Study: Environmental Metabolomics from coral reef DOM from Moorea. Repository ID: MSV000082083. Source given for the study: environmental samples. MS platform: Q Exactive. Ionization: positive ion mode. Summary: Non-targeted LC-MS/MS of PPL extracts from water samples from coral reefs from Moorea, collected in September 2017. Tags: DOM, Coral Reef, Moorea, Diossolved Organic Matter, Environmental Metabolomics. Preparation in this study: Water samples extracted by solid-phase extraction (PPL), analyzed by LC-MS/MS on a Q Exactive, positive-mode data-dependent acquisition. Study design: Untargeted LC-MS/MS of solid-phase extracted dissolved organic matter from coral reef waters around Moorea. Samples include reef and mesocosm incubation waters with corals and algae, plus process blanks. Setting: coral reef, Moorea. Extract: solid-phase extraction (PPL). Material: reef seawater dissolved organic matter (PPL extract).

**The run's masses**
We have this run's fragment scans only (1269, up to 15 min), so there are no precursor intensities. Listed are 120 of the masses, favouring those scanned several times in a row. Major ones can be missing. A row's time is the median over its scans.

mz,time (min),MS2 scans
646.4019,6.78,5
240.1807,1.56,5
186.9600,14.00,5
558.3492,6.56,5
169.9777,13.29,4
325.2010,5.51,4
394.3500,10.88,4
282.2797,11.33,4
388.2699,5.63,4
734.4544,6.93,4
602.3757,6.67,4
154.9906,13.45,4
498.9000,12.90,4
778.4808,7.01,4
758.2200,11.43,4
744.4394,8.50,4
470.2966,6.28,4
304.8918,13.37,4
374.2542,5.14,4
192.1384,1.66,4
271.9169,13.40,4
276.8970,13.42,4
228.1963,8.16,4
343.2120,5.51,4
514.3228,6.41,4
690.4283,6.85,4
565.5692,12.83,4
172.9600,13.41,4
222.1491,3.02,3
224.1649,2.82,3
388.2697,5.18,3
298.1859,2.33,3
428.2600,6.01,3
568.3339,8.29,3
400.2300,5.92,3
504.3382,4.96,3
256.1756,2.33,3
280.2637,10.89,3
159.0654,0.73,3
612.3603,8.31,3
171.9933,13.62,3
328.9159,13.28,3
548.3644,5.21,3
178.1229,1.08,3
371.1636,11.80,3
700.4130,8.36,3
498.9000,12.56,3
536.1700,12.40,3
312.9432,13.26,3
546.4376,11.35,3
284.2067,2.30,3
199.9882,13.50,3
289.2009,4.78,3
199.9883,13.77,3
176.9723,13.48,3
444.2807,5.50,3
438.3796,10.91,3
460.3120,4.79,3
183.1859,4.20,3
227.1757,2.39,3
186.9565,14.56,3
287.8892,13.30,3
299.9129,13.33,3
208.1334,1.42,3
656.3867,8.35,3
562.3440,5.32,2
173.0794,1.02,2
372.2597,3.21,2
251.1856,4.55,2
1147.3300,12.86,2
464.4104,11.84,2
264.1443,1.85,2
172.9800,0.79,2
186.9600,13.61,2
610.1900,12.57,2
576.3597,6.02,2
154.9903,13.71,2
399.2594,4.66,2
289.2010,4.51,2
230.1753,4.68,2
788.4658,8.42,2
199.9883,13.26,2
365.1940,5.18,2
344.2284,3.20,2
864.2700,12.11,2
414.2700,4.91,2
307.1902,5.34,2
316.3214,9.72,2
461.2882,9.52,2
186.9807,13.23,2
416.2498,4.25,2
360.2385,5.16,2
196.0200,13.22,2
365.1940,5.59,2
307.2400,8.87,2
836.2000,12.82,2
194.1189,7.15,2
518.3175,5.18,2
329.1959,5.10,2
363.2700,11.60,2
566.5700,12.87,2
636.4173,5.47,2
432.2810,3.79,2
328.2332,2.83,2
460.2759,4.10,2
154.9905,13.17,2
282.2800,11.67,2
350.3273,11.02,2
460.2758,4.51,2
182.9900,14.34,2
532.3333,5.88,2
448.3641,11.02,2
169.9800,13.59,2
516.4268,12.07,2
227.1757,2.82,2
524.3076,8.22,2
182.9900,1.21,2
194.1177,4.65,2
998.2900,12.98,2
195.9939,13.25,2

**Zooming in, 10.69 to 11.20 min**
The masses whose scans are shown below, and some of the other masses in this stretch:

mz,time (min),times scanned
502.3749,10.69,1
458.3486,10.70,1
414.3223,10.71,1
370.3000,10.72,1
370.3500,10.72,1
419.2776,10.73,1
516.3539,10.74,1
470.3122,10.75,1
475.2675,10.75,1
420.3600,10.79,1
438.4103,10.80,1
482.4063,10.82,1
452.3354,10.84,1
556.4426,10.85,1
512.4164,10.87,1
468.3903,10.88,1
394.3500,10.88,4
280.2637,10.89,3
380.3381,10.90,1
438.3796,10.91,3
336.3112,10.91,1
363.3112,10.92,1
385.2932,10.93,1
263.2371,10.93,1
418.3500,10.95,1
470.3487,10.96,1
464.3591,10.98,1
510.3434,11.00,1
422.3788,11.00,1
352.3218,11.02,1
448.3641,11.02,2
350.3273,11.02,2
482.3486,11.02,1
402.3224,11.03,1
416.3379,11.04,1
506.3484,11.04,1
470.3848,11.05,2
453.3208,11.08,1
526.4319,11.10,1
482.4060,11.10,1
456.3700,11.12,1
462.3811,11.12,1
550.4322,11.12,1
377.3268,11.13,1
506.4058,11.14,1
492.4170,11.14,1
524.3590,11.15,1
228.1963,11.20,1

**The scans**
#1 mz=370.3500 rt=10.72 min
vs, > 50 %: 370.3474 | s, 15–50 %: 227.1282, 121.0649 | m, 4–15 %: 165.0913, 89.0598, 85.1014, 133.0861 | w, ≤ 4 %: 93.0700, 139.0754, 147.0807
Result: By mass alone: 133.0861 C6H13O3+, 121.0649 C8H9O+, 93.0700 C7H9+, 89.0598 C4H9O2+, 85.1014 C6H13+. Commonly read as 133.0861 (polyethylene glycol unit), 89.0598 (polyethylene glycol unit), though other structures fit.

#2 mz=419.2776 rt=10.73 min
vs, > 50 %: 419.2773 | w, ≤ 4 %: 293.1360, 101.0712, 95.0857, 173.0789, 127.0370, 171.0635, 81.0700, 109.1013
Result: By mass alone: 109.1013 C8H13+, 101.0712 C4H9N2O+, 95.0857 C7H11+, 81.0700 C6H9+.

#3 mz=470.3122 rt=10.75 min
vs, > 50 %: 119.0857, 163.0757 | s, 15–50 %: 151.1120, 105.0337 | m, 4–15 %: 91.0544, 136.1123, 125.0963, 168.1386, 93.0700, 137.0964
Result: Best ion formula, uncertain: C25H44NO7+. Another ion of the same compound would help confirm this. Estimated probability 0.84.
Assigned peaks:
  91.0544: C7H7+
  93.0700: C7H9+
  105.0337: C7H5O+
  119.0857: C9H11+
  125.0963: C8H13O+
  137.0964: C9H13O+
  151.1120: C10H15O+
  163.0757: C10H11O2+
  168.1386: C10H18NO+

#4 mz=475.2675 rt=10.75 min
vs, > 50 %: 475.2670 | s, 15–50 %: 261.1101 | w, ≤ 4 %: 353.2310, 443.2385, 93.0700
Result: Best ion formula, uncertain: C25H40NaO7+. Estimated probability 0.86.
Assigned peaks:
  261.1101: C13H18NaO4+
  353.2310: C18H34NaO5+
  475.2670: C25H40NaO7+ (precursor)

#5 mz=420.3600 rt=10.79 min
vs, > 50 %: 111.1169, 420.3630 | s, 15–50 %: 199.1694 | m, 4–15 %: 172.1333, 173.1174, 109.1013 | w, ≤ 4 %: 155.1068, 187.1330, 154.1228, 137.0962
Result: By mass alone: 173.1174 C9H17O3+, 172.1333 C9H18NO2+, 111.1169 C8H15+. Candidate ion formulas, none certain: C25H46N3O2+ 0.21; C23H51NO3P+ 0.20.

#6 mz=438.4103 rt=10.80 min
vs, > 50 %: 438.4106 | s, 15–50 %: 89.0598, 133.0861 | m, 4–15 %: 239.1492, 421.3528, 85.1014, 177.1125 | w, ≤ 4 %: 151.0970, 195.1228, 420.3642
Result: By mass alone: 133.0861 C6H13O3+, 89.0598 C4H9O2+, 85.1014 C6H13+. Commonly read as 133.0861 (polyethylene glycol unit), 89.0598 (polyethylene glycol unit), though other structures fit.

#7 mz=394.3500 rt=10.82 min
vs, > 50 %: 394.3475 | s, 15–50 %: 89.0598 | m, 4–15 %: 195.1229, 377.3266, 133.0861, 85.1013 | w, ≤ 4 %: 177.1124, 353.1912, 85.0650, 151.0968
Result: By mass alone: 151.0968 C6H15O4+, 133.0861 C6H13O3+, 89.0598 C4H9O2+, 85.1013 C6H13+, 85.0650 C5H9O+. Commonly read as 133.0861 (polyethylene glycol unit), 89.0598 (polyethylene glycol unit), though other structures fit.

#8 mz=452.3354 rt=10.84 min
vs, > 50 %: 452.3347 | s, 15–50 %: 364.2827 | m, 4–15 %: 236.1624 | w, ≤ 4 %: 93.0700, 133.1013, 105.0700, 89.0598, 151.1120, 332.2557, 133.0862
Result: By mass alone: 151.1120 C10H15O+, 133.1013 C10H13+, 105.0700 C8H9+, 93.0700 C7H9+, 89.0598 C4H9O2+.

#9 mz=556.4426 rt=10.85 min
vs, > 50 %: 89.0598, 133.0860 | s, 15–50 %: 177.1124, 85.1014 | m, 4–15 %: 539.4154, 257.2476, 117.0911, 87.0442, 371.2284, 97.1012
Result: [M+NH4]+ of C28H58O9; a weak lead is Octaethylene glycol monododecyl ether, CCCCCCCCCCCCOCCOCCOCCOCCOCCOCCOCCOCCO or something close to it. Estimated probability 0.58. Likely class: Organooxygen compounds.
Assigned peaks:
  85.1014: C6H13+
  87.0442: C4H7O2+
  89.0598: C4H9O2+
  97.1012: C7H13+
  117.0911: C6H13O2+
  133.0860: C6H13O3+
  177.1124: C8H17O4+
  257.2476: C16H33O2+
  371.2284: C16H35O9+
  539.4154: C28H59O9+

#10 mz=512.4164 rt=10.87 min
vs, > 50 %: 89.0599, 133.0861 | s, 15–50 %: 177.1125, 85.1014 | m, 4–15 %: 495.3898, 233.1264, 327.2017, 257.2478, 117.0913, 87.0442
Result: Likely Dodecylheptaglycol, CCCCCCCCCCCCOCCOCCOCCOCCOCCOCCOCCO or a close isomer (C26H54O8, [M+NH4]+). Estimated probability 0.70. Likely class: Organooxygen compounds.
Assigned peaks:
  85.1014: C6H13+
  87.0442: C4H7O2+
  89.0599: C4H9O2+
  117.0913: C6H13O2+
  133.0861: C6H13O3+
  177.1125: C8H17O4+
  257.2478: C16H33O2+
  327.2017: C14H31O8+
  495.3898: C26H55O8+

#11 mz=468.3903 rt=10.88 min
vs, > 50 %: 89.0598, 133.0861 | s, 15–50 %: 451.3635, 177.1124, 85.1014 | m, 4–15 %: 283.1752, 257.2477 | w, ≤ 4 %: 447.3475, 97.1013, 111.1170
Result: C24H54NO7+; most likely C24H50O7 as [M+NH4]+. No structure assigned. Estimated probability 0.82. Likely class: Organooxygen compounds.
Assigned peaks:
  85.1014: C6H13+
  257.2477: C16H33O2+
  283.1752: C12H27O7+
  451.3635: C24H51O7+
Ranked candidates for C24H50O7 [M+NH4]+:
  38% Hexaethylene glycol monododecyl ether, CCCCCCCCCCCCOCCOCCOCCOCCOCCOCCO
  5% CCCCCCCCCCC(C)OCCOCCOCCOCCOCCOCCO (in silico)
  57% something else

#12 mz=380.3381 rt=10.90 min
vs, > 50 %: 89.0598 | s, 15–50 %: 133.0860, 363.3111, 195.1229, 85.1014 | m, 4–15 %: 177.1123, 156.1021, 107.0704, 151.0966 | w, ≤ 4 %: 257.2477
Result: Likely 3,6,9,12-Tetraoxatetracosan-1-ol, CCCCCCCCCCCCOCCOCCOCCOCCO or a close isomer (C20H42O5, [M+NH4]+). Estimated probability 0.83. Likely class: Organooxygen compounds.
Assigned peaks:
  85.1014: C6H13+
  107.0704: C4H11O3+
  151.0966: C6H15O4+
  156.1021: C8H14NO2+
  195.1229: C8H19O5+
  363.3111: C20H43O5+

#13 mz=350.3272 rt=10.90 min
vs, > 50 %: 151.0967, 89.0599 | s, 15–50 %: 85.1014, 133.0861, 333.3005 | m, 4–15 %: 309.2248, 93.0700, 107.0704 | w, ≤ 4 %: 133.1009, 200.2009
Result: [M+NH4]+ of C19H40O4; a weak lead is 2-[2-(2-tridecoxyethoxy)ethoxy]ethanol, CCCCCCCCCCCCCOCCOCCOCCO or something close to it. Estimated probability 0.57. Likely class: Organooxygen compounds.
Assigned peaks:
  85.1014: C6H13+
  93.0700: C7H9+
  107.0704: C4H11O3+
  151.0967: C6H15O4+
  333.3005: C19H41O4+

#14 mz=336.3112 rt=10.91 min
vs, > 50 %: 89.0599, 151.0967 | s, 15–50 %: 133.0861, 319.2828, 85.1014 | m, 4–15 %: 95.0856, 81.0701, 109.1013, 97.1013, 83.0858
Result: Likely Triethylene Glycol Monododecyl Ether, CCCCCCCCCCCCOCCOCCOCCO or a close isomer (C18H38O4, [M+NH4]+). Estimated probability 0.71. Likely class: Organooxygen compounds.
Assigned peaks:
  81.0701: C6H9+
  83.0858: C6H11+
  85.1014: C6H13+
  95.0856: C7H11+
  97.1013: C7H13+
  109.1013: C8H13+
  151.0967: C6H15O4+

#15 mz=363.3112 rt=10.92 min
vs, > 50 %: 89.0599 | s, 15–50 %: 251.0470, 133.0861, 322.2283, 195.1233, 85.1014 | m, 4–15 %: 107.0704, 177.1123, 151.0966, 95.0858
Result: Comes out with scan 12, and together they fit one molecule, C20H42O5, as [M+NH4]+ there and [M+H]+ here. [M+H]+ of C20H42O5; a weak lead is 3,6,9,12-Tetraoxatetracosan-1-ol, CCCCCCCCCCCCOCCOCCOCCOCCO or something close to it. Estimated probability 0.67. Likely class: Organooxygen compounds.
Assigned peaks:
  85.1014: C6H13+
  95.0858: C7H11+
  107.0704: C4H11O3+
  151.0966: C6H15O4+
  195.1233: C8H19O5+

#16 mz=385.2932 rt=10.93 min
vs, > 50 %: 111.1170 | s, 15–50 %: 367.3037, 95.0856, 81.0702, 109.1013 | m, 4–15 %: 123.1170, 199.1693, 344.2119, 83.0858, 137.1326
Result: Appears at about the same time as scan 12, and the two masses fit one molecule, C20H42O5, as [M+NH4]+ there and [M+Na]+ here. [M+Na]+ of C20H42O5; a weak lead is 3,6,9,12-Tetraoxatetracosan-1-ol, CCCCCCCCCCCCOCCOCCOCCOCCO or something close to it. Estimated probability 0.62. Likely class: Organooxygen compounds. Another ion of the same compound would help confirm this.
Assigned peaks:
  81.0702: C6H9+
  83.0858: C6H11+
  95.0856: C7H11+
  109.1013: C8H13+
  111.1170: C8H15+
  123.1170: C9H15+
  137.1326: C10H17+
  199.1693: C12H23O2+

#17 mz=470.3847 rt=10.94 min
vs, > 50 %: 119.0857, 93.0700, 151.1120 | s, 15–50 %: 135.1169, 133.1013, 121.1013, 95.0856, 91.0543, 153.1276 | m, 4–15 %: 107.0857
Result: Best ion formula, uncertain: C27H52NO5+. Estimated probability 0.84.
Assigned peaks:
  91.0543: C7H7+
  93.0700: C7H9+
  95.0856: C7H11+
  107.0857: C8H11+
  119.0857: C9H11+
  121.1013: C9H13+
  133.1013: C10H13+
  135.1169: C10H15+
  151.1120: C10H15O+
  153.1276: C10H17O+

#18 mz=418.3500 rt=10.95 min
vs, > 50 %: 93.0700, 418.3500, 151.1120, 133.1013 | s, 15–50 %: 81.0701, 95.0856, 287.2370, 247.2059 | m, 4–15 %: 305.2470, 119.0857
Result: By mass alone: 151.1120 C10H15O+, 133.1013 C10H13+, 119.0857 C9H11+, 95.0856 C7H11+, 93.0700 C7H9+, 81.0701 C6H9+.

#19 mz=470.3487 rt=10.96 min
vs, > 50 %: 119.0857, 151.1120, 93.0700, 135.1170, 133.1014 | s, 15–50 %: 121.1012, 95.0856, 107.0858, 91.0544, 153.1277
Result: Best ion formula, uncertain: C26H48NO6+. Estimated probability 0.59.
Assigned peaks:
  91.0544: C7H7+
  93.0700: C7H9+
  95.0856: C7H11+
  107.0858: C8H11+
  119.0857: C9H11+
  121.1012: C9H13+
  133.1014: C10H13+
  135.1170: C10H15+
  151.1120: C10H15O+
  153.1277: C10H17O+

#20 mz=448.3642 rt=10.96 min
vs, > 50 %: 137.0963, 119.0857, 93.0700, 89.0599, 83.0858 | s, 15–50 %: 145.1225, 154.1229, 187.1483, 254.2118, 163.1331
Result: Candidate ion formulas, none certain: C24H50NO6+ 0.81. If C24H50NO6+: assigned ions: 187.1483 C14H19+, 163.1331 C8H19O3+, 154.1229 C9H16NO+, 145.1225 C8H17O2+, 137.0963 C9H13O+, 119.0857 C9H11+, 93.0700 C7H9+, 83.0858 C6H11+.

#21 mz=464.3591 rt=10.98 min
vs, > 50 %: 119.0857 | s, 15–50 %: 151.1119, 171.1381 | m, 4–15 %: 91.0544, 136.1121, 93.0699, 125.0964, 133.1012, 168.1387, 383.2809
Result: C24H50NO7+; most likely C24H46O7 as [M+NH4]+. No structure assigned. A better scan would help confirm this. Estimated probability 0.84.
Assigned peaks:
  91.0544: C7H7+
  93.0699: C7H9+
  119.0857: C9H11+
  125.0964: C8H13O+
  133.1012: C10H13+
  151.1119: C10H15O+
  168.1387: C10H18NO+
  171.1381: C10H19O2+
  383.2809: C22H39O5+
Ranked candidates for C24H46O7 [M+NH4]+:
  10% CCCCCCCCCCCOCCOCCOCCOC(=O)CCCCCC(=O)O (in silico)
  5% 6-[2-[2-(2-dodecoxyethoxy)ethoxy]ethoxy]-6-oxohexanoic acid, CCCCCCCCCCCCOCCOCCOCCOC(=O)CCCCC(=O)O
  85% something else

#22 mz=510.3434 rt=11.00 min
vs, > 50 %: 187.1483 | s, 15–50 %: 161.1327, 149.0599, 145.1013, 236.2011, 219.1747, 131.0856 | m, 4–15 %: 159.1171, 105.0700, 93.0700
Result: Best ion formula, uncertain: C28H48NO7+. Estimated probability 0.82.
Assigned peaks:
  93.0700: C7H9+
  105.0700: C8H9+
  131.0856: C10H11+
  145.1013: C11H13+
  149.0599: C9H9O2+
  159.1171: C12H15+
  161.1327: C12H17+
  187.1483: C14H19+
  219.1747: C15H23O+
  236.2011: C15H26NO+

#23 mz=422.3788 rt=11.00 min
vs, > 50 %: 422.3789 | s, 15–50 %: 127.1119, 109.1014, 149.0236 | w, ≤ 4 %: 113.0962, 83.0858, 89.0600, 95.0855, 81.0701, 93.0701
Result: By mass alone: 127.1119 C8H15O+, 113.0962 C7H13O+, 109.1014 C8H13+.

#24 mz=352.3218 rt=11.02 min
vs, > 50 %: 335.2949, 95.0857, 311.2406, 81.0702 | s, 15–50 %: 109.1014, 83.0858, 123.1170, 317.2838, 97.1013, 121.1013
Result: Tentatively the lipid FA 22:3 (C22H38O2, [M+NH4]+). Estimated probability 0.54.
Assigned peaks:
  81.0702: C6H9+
  83.0858: C6H11+
  95.0857: C7H11+
  97.1013: C7H13+
  109.1014: C8H13+
  121.1013: C9H13+
  123.1170: C9H15+
  317.2838: C22H37O+
  335.2949: C22H39O2+

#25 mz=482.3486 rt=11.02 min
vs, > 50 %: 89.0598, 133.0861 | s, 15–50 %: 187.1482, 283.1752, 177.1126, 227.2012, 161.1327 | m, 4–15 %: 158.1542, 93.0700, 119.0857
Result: C27H48NO6+; most likely C27H44O6 as [M+NH4]+. No structure assigned. A better scan would help confirm this. Estimated probability 0.76.
Assigned peaks:
  93.0700: C7H9+
  119.0857: C9H11+
  158.1542: C9H20NO+
  161.1327: C12H17+
  187.1482: C14H19+
  227.2012: C14H27O2+

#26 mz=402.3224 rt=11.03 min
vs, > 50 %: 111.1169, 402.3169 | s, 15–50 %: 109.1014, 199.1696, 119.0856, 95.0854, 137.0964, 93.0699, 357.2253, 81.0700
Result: Best ion formula, uncertain: C22H44NO5+. Estimated probability 0.80.
Assigned peaks:
  81.0700: C6H9+
  93.0699: C7H9+
  95.0854: C7H11+
  109.1014: C8H13+
  111.1169: C8H15+
  119.0856: C9H11+
  137.0964: C9H13O+
  199.1696: C12H23O2+

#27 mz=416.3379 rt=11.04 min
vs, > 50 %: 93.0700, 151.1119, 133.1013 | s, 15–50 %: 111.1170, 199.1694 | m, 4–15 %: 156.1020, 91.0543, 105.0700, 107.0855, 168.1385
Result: Level 4: C23H46NO5+.
Assigned peaks:
  91.0543: C7H7+
  93.0700: C7H9+
  105.0700: C8H9+
  107.0855: C8H11+
  111.1170: C8H15+
  133.1013: C10H13+
  151.1119: C10H15O+
  156.1020: C8H14NO2+
  168.1385: C10H18NO+
  199.1694: C12H23O2+

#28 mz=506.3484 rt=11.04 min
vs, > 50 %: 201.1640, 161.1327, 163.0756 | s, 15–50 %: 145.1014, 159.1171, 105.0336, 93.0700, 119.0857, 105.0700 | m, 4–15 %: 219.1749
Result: Ion formula C29H48NO6+; adduct and structure open. Estimated probability 1.00.
Assigned peaks:
  93.0700: C7H9+
  105.0336: C7H5O+
  105.0700: C8H9+
  119.0857: C9H11+
  145.1014: C11H13+
  159.1171: C12H15+
  161.1327: C12H17+
  163.0756: C10H11O2+
  201.1640: C15H21+
  219.1749: C15H23O+

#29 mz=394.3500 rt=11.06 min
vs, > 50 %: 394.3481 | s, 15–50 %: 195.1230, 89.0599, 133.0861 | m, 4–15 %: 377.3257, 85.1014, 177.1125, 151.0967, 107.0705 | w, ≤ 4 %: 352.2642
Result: By mass alone: 133.0861 C6H13O3+, 107.0705 C4H11O3+, 89.0599 C4H9O2+, 85.1014 C6H13+. Commonly read as 133.0861 (polyethylene glycol unit), 89.0599 (polyethylene glycol unit), though other structures fit.

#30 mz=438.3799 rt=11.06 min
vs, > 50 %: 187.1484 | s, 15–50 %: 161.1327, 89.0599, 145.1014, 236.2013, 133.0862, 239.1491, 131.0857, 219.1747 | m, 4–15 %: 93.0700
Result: Ion formula C23H52NO6+; adduct and structure open. Estimated probability 0.94. Likely class: Organooxygen compounds. A better scan would help confirm this.
Assigned peaks:
  93.0700: C7H9+
  131.0857: C10H11+
  145.1014: C11H13+
  161.1327: C12H17+
  187.1484: C14H19+
  219.1747: C15H23O+
  236.2013: C15H26NO+
  239.1491: C10H23O6+

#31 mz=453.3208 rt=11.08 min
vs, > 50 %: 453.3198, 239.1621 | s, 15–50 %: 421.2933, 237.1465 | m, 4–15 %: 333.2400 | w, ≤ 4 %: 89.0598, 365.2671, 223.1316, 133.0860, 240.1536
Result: Best ion formula, uncertain: C26H45O6+. Another ion of the same compound would help confirm this.

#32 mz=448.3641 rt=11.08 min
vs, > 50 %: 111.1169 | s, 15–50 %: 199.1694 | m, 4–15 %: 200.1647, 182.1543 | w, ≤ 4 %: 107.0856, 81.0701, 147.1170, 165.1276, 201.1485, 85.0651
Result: Candidate ion formulas, none certain: C24H50NO6+ 0.84. The first would be C24H46O6 as [M+NH4]+. If C24H50NO6+: assigned ions: 200.1647 C11H22NO2+, 199.1694 C12H23O2+, 182.1543 C11H20NO+, 111.1169 C8H15+.

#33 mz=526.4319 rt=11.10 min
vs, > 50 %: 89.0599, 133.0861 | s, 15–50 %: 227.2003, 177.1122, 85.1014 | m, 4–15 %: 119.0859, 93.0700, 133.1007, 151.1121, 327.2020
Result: C27H60NO8+; most likely C27H56O8 as [M+NH4]+. No structure assigned. Estimated probability 0.90. Likely class: Organooxygen compounds.
Assigned peaks:
  85.1014: C6H13+
  93.0700: C7H9+
  119.0859: C9H11+
  133.1007: C10H13+
  151.1121: C10H15O+
  227.2003: C14H27O2+
  327.2020: C14H31O8+
Ranked candidates for C27H56O8 [M+NH4]+:
  45% CCCCCCCCCCCCCOCCOCCOCCOCCOCCOCCOCCO
  6% CC(C)CCCCCCCCCCOCCOCCOCCOCCOCCOCCOCCO
  49% something else

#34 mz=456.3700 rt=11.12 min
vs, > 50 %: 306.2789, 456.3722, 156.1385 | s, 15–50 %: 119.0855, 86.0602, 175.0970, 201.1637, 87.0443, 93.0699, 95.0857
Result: By mass alone: 156.1385 C9H18NO+, 119.0855 C9H11+, 95.0857 C7H11+, 93.0699 C7H9+, 87.0443 C4H7O2+, 86.0602 C4H8NO+.

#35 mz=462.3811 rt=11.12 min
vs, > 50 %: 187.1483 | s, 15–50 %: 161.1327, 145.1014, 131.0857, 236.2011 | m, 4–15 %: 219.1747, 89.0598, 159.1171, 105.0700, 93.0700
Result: By mass alone: 161.1327 C12H17+, 159.1171 C12H15+, 145.1014 C11H13+, 131.0857 C10H11+, 105.0700 C8H9+, 93.0700 C7H9+, 89.0598 C4H9O2+.

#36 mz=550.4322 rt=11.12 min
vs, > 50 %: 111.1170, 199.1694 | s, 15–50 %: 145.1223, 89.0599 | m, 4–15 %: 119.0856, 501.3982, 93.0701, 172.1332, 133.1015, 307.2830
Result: Best ion formula, uncertain: C29H60NO8+. Another ion of the same compound would help confirm this. Estimated probability 0.73.
Assigned peaks:
  93.0701: C7H9+
  111.1170: C8H15+
  119.0856: C9H11+
  133.1015: C10H13+
  145.1223: C8H17O2+
  172.1332: C9H18NO2+
  199.1694: C12H23O2+

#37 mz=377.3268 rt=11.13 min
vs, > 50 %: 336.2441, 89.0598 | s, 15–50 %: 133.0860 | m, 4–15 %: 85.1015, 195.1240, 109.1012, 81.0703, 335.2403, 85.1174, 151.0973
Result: C21H45O5+; most likely C21H44O5 as [M+H]+. No structure assigned.

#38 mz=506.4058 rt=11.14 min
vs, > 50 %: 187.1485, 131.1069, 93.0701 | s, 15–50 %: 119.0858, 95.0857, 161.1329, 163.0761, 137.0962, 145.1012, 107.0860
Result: Best ion formula, uncertain: C27H56NO7+. Another ion of the same compound would help confirm this. Estimated probability 0.63.
Assigned peaks:
  93.0701: C7H9+
  95.0857: C7H11+
  107.0860: C8H11+
  119.0858: C9H11+
  131.1069: C7H15O2+
  137.0962: C9H13O+
  145.1012: C11H13+
  161.1329: C12H17+
  163.0761: C10H11O2+
  187.1485: C14H19+

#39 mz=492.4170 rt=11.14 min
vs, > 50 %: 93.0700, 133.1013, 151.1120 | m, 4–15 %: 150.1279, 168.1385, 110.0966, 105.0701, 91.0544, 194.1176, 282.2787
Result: By mass alone: 168.1385 C10H18NO+, 151.1120 C10H15O+, 150.1279 C10H16N+, 133.1013 C10H13+, 110.0966 C7H12N+, 105.0701 C8H9+, 93.0700 C7H9+, 91.0544 C7H7+. Candidate ion formulas, none certain: C29H54N3O3+ 0.31.

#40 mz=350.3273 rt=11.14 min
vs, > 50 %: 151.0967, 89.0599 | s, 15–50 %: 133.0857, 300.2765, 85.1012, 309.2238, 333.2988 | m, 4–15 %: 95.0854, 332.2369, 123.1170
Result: [M+NH4]+ of C19H40O4; a weak lead is 2-[2-(2-tridecoxyethoxy)ethoxy]ethanol, CCCCCCCCCCCCCOCCOCCOCCO or something close to it. Estimated probability 0.56. Likely class: Organooxygen compounds.
Assigned peaks:
  85.1012: C6H13+
  95.0854: C7H11+
  123.1170: C9H15+
  151.0967: C6H15O4+

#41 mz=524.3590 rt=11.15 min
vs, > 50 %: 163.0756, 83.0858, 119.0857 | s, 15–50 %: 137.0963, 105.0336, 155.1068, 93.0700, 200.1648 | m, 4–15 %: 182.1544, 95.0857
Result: Best ion formula, uncertain: C29H50NO7+. Estimated probability 0.54.
Assigned peaks:
  83.0858: C6H11+
  93.0700: C7H9+
  95.0857: C7H11+
  105.0336: C7H5O+
  119.0857: C9H11+
  137.0963: C9H13O+
  155.1068: C9H15O2+
  163.0756: C10H11O2+
  182.1544: C11H20NO+
  200.1648: C11H22NO2+

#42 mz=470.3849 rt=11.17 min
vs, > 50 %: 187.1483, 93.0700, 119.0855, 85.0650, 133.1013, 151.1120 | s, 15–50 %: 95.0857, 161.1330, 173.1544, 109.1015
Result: Best ion formula, uncertain: C27H52NO5+. A better scan would help confirm this. Estimated probability 0.70.
Assigned peaks:
  85.0650: C5H9O+
  93.0700: C7H9+
  95.0857: C7H11+
  109.1015: C8H13+
  119.0855: C9H11+
  133.1013: C10H13+
  151.1120: C10H15O+
  161.1330: C12H17+
  173.1544: C10H21O2+
  187.1483: C14H19+

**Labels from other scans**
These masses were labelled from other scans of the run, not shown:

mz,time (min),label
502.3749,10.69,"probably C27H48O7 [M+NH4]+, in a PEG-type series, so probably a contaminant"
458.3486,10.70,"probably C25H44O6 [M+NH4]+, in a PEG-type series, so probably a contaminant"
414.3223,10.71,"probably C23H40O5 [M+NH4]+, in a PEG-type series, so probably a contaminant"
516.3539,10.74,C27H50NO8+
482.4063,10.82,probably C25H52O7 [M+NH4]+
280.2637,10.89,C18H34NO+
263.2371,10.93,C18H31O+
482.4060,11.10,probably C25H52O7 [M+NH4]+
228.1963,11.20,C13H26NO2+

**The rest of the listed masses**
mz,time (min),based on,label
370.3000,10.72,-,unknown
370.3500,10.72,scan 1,unknown
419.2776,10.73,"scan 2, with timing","probably [M+Na]+ of the molecule that gives 414.3223 (C23H40O5), in a PEG-type series, so probably a contaminant"
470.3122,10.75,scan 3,tentatively C25H44NO7+
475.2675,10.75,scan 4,tentatively C25H40NaO7+
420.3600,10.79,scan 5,unknown
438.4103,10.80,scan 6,unknown
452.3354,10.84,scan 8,unknown
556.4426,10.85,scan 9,"tentatively Octaethylene glycol monododecyl ether or an isomer, C28H58O9 [M+NH4]+, usually a lab contaminant"
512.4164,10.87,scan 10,"likely Dodecylheptaglycol or an isomer, C26H54O8 [M+NH4]+, usually a lab contaminant"
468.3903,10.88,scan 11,probably C24H50O7 [M+NH4]+
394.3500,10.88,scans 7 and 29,unknown
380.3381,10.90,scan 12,"likely 3,6,9,12-Tetraoxatetracosan-1-ol or an isomer, C20H42O5 [M+NH4]+, usually a lab contaminant"
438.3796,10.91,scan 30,probably C23H52NO6+
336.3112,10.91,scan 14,"likely Triethylene Glycol Monododecyl Ether or an isomer, C18H38O4 [M+NH4]+, usually a lab contaminant"
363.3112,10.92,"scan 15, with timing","probably [M+H]+ of the molecule that gives 380.3381 (likely 3,6,9,12-Tetraoxatetracosan-1-ol or an isomer), usually a lab contaminant"
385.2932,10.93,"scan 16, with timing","probably [M+Na]+ of the molecule that gives 380.3381 (likely 3,6,9,12-Tetraoxatetracosan-1-ol or an isomer), usually a lab contaminant"
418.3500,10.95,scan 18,unknown
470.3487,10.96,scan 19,tentatively C26H48NO6+
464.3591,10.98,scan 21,probably C24H46O7 [M+NH4]+
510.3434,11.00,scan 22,tentatively C28H48NO7+
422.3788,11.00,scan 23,unknown
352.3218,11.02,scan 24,"tentatively FA 22:3, C22H38O2 [M+NH4]+"
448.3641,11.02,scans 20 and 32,unknown
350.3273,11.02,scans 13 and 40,"tentatively 2-[2-(2-tridecoxyethoxy)ethoxy]ethanol or an isomer, C19H40O4 [M+NH4]+, usually a lab contaminant"
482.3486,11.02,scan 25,probably C27H44O6 [M+NH4]+
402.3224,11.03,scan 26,tentatively C22H44NO5+
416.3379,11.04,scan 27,C23H46NO5+
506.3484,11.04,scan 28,C29H48NO6+
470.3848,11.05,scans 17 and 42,tentatively C27H52NO5+
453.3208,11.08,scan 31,tentatively C26H45O6+
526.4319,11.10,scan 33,probably C27H56O8 [M+NH4]+
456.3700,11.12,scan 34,unknown
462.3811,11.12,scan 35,unknown
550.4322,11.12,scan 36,tentatively C29H60NO8+
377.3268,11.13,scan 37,probably C21H44O5 [M+H]+
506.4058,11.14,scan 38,tentatively C27H56NO7+
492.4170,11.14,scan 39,unknown
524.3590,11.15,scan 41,tentatively C29H50NO7+

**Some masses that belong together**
- At 10.71 min, 2 masses probably come from one molecule, C23H40O5, in a PEG-type series, so probably a contaminant: 414.3223 [M+NH4]+ and 419.2776 [M+Na]+.
- At 10.90 min, 3 masses probably come from one molecule, likely 3,6,9,12-Tetraoxatetracosan-1-ol or an isomer (C20H42O5), usually a lab contaminant: 380.3381 [M+NH4]+, 363.3112 [M+H]+ and 385.2932 [M+Na]+.